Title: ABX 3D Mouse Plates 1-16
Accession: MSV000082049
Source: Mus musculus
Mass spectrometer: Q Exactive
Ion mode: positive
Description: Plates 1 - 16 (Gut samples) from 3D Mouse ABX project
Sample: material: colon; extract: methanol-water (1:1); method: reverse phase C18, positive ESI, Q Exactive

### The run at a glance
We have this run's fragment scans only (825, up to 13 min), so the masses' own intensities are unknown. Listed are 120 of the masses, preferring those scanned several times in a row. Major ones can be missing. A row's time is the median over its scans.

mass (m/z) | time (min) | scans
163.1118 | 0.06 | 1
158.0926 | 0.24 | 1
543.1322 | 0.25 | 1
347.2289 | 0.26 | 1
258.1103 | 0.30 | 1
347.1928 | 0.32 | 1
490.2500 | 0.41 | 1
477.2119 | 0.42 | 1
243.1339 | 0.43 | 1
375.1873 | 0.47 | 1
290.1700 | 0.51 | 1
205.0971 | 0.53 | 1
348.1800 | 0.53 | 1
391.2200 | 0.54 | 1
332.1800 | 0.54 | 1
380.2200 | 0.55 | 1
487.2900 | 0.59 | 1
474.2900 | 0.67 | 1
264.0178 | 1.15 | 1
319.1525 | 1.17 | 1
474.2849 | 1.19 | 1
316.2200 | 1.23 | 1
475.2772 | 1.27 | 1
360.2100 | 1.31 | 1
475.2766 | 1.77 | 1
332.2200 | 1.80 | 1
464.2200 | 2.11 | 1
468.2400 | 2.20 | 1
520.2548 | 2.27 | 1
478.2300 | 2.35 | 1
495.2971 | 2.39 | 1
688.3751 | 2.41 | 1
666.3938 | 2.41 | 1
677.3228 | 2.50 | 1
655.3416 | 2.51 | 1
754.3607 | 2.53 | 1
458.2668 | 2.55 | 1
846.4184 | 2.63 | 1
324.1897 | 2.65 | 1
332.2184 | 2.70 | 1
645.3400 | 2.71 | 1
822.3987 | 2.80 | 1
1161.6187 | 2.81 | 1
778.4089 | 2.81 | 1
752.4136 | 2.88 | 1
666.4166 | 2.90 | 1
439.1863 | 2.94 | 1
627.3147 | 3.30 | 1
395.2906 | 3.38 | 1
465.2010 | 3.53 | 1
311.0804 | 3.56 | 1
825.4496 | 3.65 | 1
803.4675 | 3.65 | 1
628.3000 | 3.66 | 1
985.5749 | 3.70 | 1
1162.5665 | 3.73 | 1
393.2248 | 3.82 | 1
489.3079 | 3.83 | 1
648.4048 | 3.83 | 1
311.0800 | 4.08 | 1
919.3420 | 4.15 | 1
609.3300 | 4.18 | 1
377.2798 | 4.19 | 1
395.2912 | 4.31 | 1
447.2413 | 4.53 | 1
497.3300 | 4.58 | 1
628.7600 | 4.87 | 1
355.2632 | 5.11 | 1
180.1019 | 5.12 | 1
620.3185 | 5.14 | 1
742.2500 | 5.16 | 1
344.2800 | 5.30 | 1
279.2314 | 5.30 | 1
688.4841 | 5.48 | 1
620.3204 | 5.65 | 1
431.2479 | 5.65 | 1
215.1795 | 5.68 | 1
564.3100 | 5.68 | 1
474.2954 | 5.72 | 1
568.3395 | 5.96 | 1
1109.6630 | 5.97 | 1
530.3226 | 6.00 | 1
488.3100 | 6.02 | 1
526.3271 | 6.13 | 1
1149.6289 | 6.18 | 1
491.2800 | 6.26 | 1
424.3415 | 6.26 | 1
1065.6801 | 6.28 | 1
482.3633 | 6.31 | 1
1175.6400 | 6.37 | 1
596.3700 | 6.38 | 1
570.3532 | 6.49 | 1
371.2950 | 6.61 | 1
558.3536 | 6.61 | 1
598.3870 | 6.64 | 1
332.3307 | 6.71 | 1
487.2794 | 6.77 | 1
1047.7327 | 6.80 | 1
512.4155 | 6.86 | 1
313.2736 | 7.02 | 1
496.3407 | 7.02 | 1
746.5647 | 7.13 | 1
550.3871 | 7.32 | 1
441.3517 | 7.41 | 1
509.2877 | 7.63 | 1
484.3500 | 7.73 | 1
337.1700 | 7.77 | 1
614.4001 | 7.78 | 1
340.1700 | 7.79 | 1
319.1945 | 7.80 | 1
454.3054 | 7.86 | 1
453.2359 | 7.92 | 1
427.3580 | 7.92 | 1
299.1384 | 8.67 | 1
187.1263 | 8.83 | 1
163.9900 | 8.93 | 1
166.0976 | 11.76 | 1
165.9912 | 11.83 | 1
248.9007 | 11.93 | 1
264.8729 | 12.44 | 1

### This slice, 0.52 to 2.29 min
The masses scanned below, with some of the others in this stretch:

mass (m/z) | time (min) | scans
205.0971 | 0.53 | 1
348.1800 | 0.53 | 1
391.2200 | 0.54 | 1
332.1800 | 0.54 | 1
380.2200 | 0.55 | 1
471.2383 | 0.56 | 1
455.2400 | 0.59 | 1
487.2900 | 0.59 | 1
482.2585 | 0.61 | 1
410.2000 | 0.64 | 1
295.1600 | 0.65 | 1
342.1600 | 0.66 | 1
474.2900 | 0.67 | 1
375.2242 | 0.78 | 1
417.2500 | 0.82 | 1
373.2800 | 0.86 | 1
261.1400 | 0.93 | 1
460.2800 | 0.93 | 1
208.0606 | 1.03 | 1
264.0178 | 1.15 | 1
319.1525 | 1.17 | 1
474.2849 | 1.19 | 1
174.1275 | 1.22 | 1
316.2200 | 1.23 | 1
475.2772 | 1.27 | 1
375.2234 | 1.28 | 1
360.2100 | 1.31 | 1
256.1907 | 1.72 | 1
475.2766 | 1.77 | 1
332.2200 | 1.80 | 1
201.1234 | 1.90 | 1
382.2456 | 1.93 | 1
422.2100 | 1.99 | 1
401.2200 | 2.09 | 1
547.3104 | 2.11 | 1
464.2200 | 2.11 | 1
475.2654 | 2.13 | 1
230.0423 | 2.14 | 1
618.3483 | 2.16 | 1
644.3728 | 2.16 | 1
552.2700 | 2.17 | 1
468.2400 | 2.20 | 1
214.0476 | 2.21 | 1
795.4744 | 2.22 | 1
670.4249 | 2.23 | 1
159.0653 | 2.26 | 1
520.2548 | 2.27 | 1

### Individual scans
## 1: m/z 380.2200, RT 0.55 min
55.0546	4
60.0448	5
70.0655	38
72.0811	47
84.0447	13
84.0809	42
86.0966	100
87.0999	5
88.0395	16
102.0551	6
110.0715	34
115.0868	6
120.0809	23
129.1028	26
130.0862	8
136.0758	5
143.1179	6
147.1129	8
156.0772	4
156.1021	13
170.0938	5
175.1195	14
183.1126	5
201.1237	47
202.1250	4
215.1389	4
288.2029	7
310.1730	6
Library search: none. No formula scored well. Low-mass fragments fit 156.1021 C8H14NO2+, 147.1129 C6H15N2O2+, 136.0758 C8H10NO+, 129.1028 C6H13N2O+, 120.0809 C8H10N+, 115.0868 C5H11N2O+, 110.0715 C5H8N3+, 102.0551 C4H8NO2+, 88.0395 C3H6NO2+, 86.0966 C5H12N+, 84.0809 C5H10N+, 84.0447 C4H6NO+, 72.0811 C4H10N+, 70.0655 C4H8N+, 60.0448 C2H6NO+. Commonly read as 120.0809 (phenylalanine immonium), 110.0715 (histidine immonium), 86.0966 (leucine or isoleucine immonium), though other structures fit.

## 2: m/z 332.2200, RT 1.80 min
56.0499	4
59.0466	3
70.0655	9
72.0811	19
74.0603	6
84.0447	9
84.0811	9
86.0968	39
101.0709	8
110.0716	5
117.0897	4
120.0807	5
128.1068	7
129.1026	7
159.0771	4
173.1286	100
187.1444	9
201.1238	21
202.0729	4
C15H30N3O5+; most likely C15H29N3O5 as [M+H]+. No structure assigned.
Candidates for C15H29N3O5 [M+H]+, with the chance of each:
Thr-Val-Leu, CC(C)CC(NC(=O)C(NC(=O)C(N)C(C)O)C(C)C)C(=O)O (20%)
Thr-Val-Ile, CCC(C)C(NC(=O)C(NC(=O)C(N)C(C)O)C(C)C)C(=O)O (14%)
something else (66%)
Assigned peaks:
m/z 201.1238 C9H17N2O3+ (loss of C6H13NO2)
m/z 187.1444 C9H19N2O2+ (loss of C6H11NO3)
m/z 173.1286 C8H17N2O2+ (loss of C7H13NO3)
m/z 159.0771 C6H11N2O3+ (loss of C9H19NO2)
m/z 129.1026 C6H13N2O+
m/z 128.1068 C7H14NO+
m/z 120.0807 C8H10N+
m/z 110.0716 C5H8N3+
m/z 101.0709 C4H9N2O+
m/z 86.0968 C5H12N+
m/z 84.0811 C5H10N+
m/z 84.0447 C4H6NO+
m/z 74.0603 C3H8NO+
m/z 72.0811 C4H10N+
m/z 70.0655 C4H8N+

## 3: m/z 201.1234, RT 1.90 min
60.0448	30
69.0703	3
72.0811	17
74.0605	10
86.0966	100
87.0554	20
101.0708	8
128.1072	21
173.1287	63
C9H17N2O3+; most likely C9H16N2O3 as [M+H]+. No structure assigned.
Candidates for C9H16N2O3 [M+H]+, with the chance of each:
Cyclo-(Ile-Ser), CCC(C)C1NC(=O)C(CO)NC1=O (29%)
CC(C)CC1N=C(O)C(CO)N=C1O (19%)
something else (52%)
Assigned peaks:
m/z 173.1287 C8H17N2O2+ (loss of CO)
m/z 128.1072 C7H14NO+ (loss of C2H3NO2)
m/z 101.0708 C4H9N2O+ (loss of C5H8O2)
m/z 87.0554 C3H7N2O+ (loss of C6H10O2)
m/z 86.0966 C5H12N+ (loss of C4H5NO3)
m/z 74.0605 C3H8NO+ (loss of C6H9NO2)
m/z 72.0811 C4H10N+ (loss of C5H7NO3)
m/z 60.0448 C2H6NO+ (loss of C7H11NO2)

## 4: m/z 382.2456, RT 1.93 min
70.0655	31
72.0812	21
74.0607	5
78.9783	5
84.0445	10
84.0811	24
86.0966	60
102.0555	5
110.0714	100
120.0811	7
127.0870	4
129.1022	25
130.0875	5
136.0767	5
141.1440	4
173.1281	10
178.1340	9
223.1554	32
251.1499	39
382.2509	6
[M+H]+ of C18H31N5O4; a weak lead is CCC(C)C(NC(=O)C(Cc1cnc[nH]1)NC(=O)C(N)CC(C)C)C(=O)O or something close to it.
Assigned peaks:
m/z 251.1499 C12H19N4O2+ (loss of C6H13NO2)
m/z 223.1554 C11H19N4O+ (loss of C7H13NO3)
m/z 178.1340 C10H16N3+
m/z 173.1281 C8H17N2O2+
m/z 136.0767 C8H10NO+
m/z 129.1022 C6H13N2O+
m/z 120.0811 C8H10N+
m/z 110.0714 C5H8N3+
m/z 102.0555 C4H8NO2+
m/z 86.0966 C5H12N+
m/z 84.0811 C5H10N+
m/z 84.0445 C4H6NO+
m/z 74.0607 C3H8NO+
m/z 72.0812 C4H10N+
m/z 70.0655 C4H8N+

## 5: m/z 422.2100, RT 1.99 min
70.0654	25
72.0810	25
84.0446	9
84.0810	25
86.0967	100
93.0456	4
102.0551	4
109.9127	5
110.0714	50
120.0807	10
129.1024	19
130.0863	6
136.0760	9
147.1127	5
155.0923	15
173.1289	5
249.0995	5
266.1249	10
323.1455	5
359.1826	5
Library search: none. No formula scored well. Low-mass fragments fit 173.1289 C8H17N2O2+, 155.0923 C6H11N4O+, 136.0760 C8H10NO+, 130.0863 C6H12NO2+, 129.1024 C6H13N2O+, 120.0807 C8H10N+, 110.0714 C5H8N3+, 86.0967 C5H12N+, 84.0810 C5H10N+, 84.0446 C4H6NO+, 72.0810 C4H10N+, 70.0654 C4H8N+. Commonly read as 110.0714 (histidine immonium), 86.0967 (leucine or isoleucine immonium), 84.0810 (lysine or pipecolate immonium), though other structures fit.

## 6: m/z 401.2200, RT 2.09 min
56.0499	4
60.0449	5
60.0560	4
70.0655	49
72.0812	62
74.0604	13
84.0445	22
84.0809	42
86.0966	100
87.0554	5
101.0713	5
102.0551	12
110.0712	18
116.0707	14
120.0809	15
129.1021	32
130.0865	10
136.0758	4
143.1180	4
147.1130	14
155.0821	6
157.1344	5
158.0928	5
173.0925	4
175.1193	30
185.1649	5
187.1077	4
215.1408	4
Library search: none. No formula scored well. Low-mass fragments fit 158.0928 C6H12N3O2+, 157.1344 C8H17N2O+, 155.0821 C7H11N2O2+, 147.1130 C6H15N2O2+, 130.0865 C6H12NO2+, 120.0809 C8H10N+, 116.0707 C5H10NO2+, 110.0712 C5H8N3+, 102.0551 C4H8NO2+, 86.0966 C5H12N+, 84.0809 C5H10N+, 84.0445 C4H6NO+, 74.0604 C3H8NO+, 72.0812 C4H10N+, 70.0655 C4H8N+. Commonly read as 120.0809 (phenylalanine immonium), 110.0712 (histidine immonium), 86.0966 (leucine or isoleucine immonium), though other structures fit.

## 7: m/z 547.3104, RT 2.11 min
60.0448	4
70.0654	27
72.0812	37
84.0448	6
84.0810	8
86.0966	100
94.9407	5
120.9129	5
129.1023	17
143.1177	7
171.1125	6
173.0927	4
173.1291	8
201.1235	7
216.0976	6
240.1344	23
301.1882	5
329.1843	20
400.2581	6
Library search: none. No formula scored well. Low-mass fragments fit 129.1023 C6H13N2O+, 86.0966 C5H12N+, 84.0810 C5H10N+, 84.0448 C4H6NO+, 72.0812 C4H10N+, 70.0654 C4H8N+. Commonly read as 86.0966 (leucine or isoleucine immonium), 70.0654 (proline immonium), though other structures fit.

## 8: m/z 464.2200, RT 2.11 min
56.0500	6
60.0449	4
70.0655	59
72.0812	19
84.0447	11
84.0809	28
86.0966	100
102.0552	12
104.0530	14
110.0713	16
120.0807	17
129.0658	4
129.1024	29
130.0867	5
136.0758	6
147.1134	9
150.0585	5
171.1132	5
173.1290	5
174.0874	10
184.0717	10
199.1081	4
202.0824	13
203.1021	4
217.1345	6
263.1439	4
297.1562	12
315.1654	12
C18H34N5O7S+; most likely C18H33N5O7S as [M+H]+. No structure assigned.
Candidates for C18H33N5O7S [M+H]+, with the chance of each:
CCC(C)C(NC(=O)C(CO)NC(=O)C(N)CC(N)=O)C(=O)NC(CCSC)C(=O)O (in silico) (10%)
CSCCC(NC(=O)C(CC(C)C)NC(=O)C(CO)NC(=O)C(N)CC(N)=O)C(=O)O (in silico) (6%)
something else (84%)
Assigned peaks:
m/z 297.1562 C13H21N4O4+ (loss of C5H13NO3S)
m/z 217.1345 C13H17N2O+
m/z 203.1021 C8H15N2O4+
m/z 202.0824 C7H12N3O4+
m/z 199.1081 C9H15N2O3+
m/z 184.0717 C7H10N3O3+
m/z 174.0874 C6H12N3O3+
m/z 173.1290 C8H17N2O2+
m/z 171.1132 C8H15N2O2+
m/z 150.0585 C5H12NO2S+
m/z 147.1134 C6H15N2O2+
m/z 136.0758 C8H10NO+
m/z 130.0867 C6H12NO2+
m/z 129.1024 C6H13N2O+
m/z 120.0807 C8H10N+
m/z 110.0713 C5H8N3+
m/z 104.0530 C4H10NS+
m/z 102.0552 C4H8NO2+
m/z 86.0966 C5H12N+
m/z 84.0809 C5H10N+
m/z 84.0447 C4H6NO+
m/z 72.0812 C4H10N+
m/z 70.0655 C4H8N+
m/z 60.0449 C2H6NO+
m/z 56.0500 C3H6N+

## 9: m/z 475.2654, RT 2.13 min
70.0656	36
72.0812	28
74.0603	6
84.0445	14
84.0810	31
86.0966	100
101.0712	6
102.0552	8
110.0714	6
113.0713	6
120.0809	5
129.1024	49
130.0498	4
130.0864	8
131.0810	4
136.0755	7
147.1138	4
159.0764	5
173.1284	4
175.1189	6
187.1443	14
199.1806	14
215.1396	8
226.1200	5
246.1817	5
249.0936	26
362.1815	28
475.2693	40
C21H36N6NaO5+; most likely C21H36N6O5 as [M+Na]+. No structure assigned. This ion alone may not settle the call.
Assigned peaks:
m/z 475.2693 precursor
m/z 249.0936 C6H13N6O5+
m/z 246.1817 C11H24N3O3+
m/z 215.1396 C10H19N2O3+
m/z 199.1806 C11H23N2O+
m/z 187.1443 C9H19N2O2+
m/z 175.1189 C6H15N4O2+
m/z 173.1284 C8H17N2O2+
m/z 159.0764 C6H11N2O3+
m/z 136.0755 C8H10NO+
m/z 130.0864 C6H12NO2+
m/z 130.0498 C5H8NO3+
m/z 129.1024 C6H13N2O+
m/z 120.0809 C8H10N+
m/z 113.0713 C5H9N2O+
m/z 110.0714 C5H8N3+
m/z 102.0552 C4H8NO2+
m/z 101.0712 C4H9N2O+
m/z 86.0966 C5H12N+
m/z 84.0810 C5H10N+
m/z 84.0445 C4H6NO+
m/z 74.0603 C3H8NO+
m/z 72.0812 C4H10N+
m/z 70.0656 C4H8N+

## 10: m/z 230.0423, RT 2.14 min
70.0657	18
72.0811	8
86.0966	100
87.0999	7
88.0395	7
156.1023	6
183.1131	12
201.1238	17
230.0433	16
Ion formula C10H9NNaO4+; adduct and structure open. This ion alone may not settle the call. Some main peaks are unassigned, so the spectrum may be mixed.

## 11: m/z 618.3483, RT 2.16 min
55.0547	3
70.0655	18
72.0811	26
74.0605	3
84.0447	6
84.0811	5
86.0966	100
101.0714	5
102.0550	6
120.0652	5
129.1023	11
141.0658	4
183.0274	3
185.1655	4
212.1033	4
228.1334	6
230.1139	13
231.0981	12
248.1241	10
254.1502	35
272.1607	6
Ion formula probably C26H48N7O10+.
Candidates for C26H47N7O10 [M+H]+, with the chance of each:
CC(C)CC(NC(=O)C(NC(=O)CN)C(C)O)C(=O)NC(C(=O)NC(CCC(N)=O)C(=O)NC(C(=O)O)C(C)O)C(C)C (in silico) (12%)
something else (88%)
Assigned peaks:
m/z 272.1607 C12H22N3O4+
m/z 254.1502 C12H20N3O3+
m/z 248.1241 C9H18N3O5+
m/z 230.1139 C9H16N3O4+
m/z 129.1023 C6H13N2O+
m/z 120.0652 C4H10NO3+
m/z 102.0550 C4H8NO2+
m/z 101.0714 C4H9N2O+
m/z 86.0966 C5H12N+
m/z 84.0811 C5H10N+
m/z 84.0447 C4H6NO+
m/z 72.0811 C4H10N+
m/z 70.0655 C4H8N+

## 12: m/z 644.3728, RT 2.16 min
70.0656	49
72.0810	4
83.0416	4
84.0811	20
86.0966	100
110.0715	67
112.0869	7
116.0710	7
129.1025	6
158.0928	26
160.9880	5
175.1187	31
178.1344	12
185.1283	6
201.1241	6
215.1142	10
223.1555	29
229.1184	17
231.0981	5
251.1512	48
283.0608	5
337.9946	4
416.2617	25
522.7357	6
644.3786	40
C27H50N9O9+; most likely C27H49N9O9 as [M+H]+. No structure assigned. This scan alone may not settle the call.
Assigned peaks:
m/z 644.3786 precursor
m/z 251.1512 C12H19N4O2+
m/z 231.0981 C9H15N2O5+
m/z 229.1184 C10H17N2O4+
m/z 223.1555 C11H19N4O+
m/z 215.1142 C8H15N4O3+
m/z 201.1241 C9H17N2O3+
m/z 185.1283 C9H17N2O2+
m/z 178.1344 C10H16N3+
m/z 175.1187 C6H15N4O2+
m/z 158.0928 C6H12N3O2+
m/z 129.1025 C6H13N2O+
m/z 116.0710 C5H10NO2+
m/z 112.0869 C5H10N3+
m/z 110.0715 C5H8N3+
m/z 86.0966 C5H12N+
m/z 84.0811 C5H10N+
m/z 70.0656 C4H8N+

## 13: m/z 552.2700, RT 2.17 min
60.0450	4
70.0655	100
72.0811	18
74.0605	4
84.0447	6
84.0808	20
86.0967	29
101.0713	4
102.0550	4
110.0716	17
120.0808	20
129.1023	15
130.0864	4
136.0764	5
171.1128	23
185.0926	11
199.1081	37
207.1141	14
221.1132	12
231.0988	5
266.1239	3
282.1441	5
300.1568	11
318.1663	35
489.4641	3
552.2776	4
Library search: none. Candidate ion formulas, none certain: C30H38N3O7+, score 0.20. Low-mass fragments fit 129.1023 C6H13N2O+, 120.0808 C8H10N+, 110.0716 C5H8N3+, 86.0967 C5H12N+, 84.0808 C5H10N+, 84.0447 C4H6NO+, 72.0811 C4H10N+, 70.0655 C4H8N+. Commonly read as 120.0808 (phenylalanine immonium), 110.0716 (histidine immonium), 86.0967 (leucine or isoleucine immonium), though other structures fit.

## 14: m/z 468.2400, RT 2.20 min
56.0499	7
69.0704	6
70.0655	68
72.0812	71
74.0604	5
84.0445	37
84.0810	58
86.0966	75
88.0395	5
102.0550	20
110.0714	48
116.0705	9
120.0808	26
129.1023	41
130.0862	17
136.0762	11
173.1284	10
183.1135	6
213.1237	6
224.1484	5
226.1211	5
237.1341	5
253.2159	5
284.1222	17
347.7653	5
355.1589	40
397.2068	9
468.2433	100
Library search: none. No formula scored well. Low-mass fragments fit 136.0762 C8H10NO+, 129.1023 C6H13N2O+, 120.0808 C8H10N+, 116.0705 C5H10NO2+, 110.0714 C5H8N3+, 102.0550 C4H8NO2+, 88.0395 C3H6NO2+, 86.0966 C5H12N+, 84.0810 C5H10N+, 84.0445 C4H6NO+, 74.0604 C3H8NO+, 72.0812 C4H10N+, 70.0655 C4H8N+, 69.0704 C5H9+, 56.0499 C3H6N+. Commonly read as 120.0808 (phenylalanine immonium), 110.0714 (histidine immonium), 86.0966 (leucine or isoleucine immonium), though other structures fit.

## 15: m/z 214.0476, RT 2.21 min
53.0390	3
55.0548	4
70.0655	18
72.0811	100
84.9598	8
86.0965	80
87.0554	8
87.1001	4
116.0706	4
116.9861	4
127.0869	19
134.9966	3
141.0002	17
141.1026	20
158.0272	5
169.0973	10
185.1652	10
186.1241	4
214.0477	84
Ion formula probably C10H9NNaO3+. This ion alone may not settle the call. Some main peaks are unassigned, so the spectrum may be mixed.

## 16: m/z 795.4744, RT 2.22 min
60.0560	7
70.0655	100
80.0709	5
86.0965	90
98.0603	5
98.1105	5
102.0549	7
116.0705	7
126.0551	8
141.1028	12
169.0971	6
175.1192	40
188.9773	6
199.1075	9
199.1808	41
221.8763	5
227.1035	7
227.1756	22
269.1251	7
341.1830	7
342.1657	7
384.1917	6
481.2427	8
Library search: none. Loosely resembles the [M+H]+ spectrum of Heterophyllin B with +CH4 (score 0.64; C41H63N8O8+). No formula scored well. Low-mass fragments fit 141.1028 C7H13N2O+, 126.0551 C6H8NO2+, 116.0705 C5H10NO2+, 102.0549 C4H8NO2+, 98.0603 C5H8NO+, 86.0965 C5H12N+, 70.0655 C4H8N+. Commonly read as 86.0965 (leucine or isoleucine immonium), 70.0655 (proline immonium), though other structures fit.

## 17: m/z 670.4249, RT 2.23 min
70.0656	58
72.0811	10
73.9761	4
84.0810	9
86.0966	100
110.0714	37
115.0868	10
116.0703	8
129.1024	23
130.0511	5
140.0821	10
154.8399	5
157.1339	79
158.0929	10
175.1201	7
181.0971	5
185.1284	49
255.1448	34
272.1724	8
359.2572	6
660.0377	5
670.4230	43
C30H56N9O8+; most likely C30H55N9O8 as [M+H]+. No structure assigned.
Assigned peaks:
m/z 670.4230 precursor
m/z 272.1724 C11H22N5O3+
m/z 185.1284 C9H17N2O2+
m/z 181.0971 C9H13N2O2+
m/z 175.1201 C6H15N4O2+
m/z 158.0929 C6H12N3O2+
m/z 157.1339 C8H17N2O+
m/z 140.0821 C6H10N3O+
m/z 129.1024 C6H13N2O+
m/z 116.0703 C5H10NO2+
m/z 115.0868 C5H11N2O+
m/z 110.0714 C5H8N3+
m/z 86.0966 C5H12N+
m/z 84.0810 C5H10N+
m/z 72.0811 C4H10N+
m/z 70.0656 C4H8N+

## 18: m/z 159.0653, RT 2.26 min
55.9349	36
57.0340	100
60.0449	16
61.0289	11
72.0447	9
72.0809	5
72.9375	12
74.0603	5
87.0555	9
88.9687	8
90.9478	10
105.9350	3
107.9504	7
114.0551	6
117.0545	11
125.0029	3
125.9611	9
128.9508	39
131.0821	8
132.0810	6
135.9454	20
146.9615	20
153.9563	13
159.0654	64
Ion formula probably C7H11O4+.

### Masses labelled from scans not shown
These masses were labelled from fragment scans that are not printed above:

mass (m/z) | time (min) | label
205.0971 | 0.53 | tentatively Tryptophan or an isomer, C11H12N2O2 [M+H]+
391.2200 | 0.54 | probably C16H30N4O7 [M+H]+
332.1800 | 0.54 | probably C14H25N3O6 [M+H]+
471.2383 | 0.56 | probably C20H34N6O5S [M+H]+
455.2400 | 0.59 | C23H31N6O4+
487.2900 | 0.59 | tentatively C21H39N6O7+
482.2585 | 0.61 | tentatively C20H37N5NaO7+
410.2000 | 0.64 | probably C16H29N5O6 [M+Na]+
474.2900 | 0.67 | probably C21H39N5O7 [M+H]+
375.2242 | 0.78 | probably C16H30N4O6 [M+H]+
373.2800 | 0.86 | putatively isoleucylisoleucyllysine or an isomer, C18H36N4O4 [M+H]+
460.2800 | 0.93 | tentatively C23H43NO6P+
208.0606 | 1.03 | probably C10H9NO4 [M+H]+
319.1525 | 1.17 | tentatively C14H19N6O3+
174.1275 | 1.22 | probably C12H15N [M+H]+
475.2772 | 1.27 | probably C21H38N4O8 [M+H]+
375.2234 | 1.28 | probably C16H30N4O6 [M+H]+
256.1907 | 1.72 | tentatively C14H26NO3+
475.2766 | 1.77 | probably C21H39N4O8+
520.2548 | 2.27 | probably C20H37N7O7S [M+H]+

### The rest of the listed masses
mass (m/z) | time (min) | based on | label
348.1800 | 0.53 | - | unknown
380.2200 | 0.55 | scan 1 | unknown
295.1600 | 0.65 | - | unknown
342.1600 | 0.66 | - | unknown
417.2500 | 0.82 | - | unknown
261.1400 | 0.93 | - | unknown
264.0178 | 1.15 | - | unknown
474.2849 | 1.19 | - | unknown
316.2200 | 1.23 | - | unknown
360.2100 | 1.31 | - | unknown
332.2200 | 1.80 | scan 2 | probably C15H29N3O5 [M+H]+
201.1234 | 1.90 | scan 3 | probably C9H16N2O3 [M+H]+
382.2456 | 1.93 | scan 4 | tentatively CCC(C)C(NC(=O)C(Cc1cnc[nH]1)NC(=O)C(N)CC(C)C)C(=O)O or an isomer, C18H31N5O4 [M+H]+
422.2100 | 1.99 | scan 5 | unknown
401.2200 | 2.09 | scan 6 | unknown
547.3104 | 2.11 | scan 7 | unknown
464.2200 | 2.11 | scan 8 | probably C18H33N5O7S [M+H]+
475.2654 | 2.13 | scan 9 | probably C21H36N6O5 [M+Na]+
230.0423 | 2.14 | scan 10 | probably C10H9NNaO4+ (the spectrum may be mixed)
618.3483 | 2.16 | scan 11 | tentatively C26H48N7O10+
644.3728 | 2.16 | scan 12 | probably C27H49N9O9 [M+H]+
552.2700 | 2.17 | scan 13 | unknown
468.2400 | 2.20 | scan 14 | unknown
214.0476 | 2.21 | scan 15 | tentatively C10H9NNaO3+ (the spectrum may be mixed)
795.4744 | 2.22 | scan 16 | unknown
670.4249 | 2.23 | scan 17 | probably C30H55N9O8 [M+H]+
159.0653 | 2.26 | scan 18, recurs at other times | tentatively C7H11O4+ (perhaps background, or a peak's tail)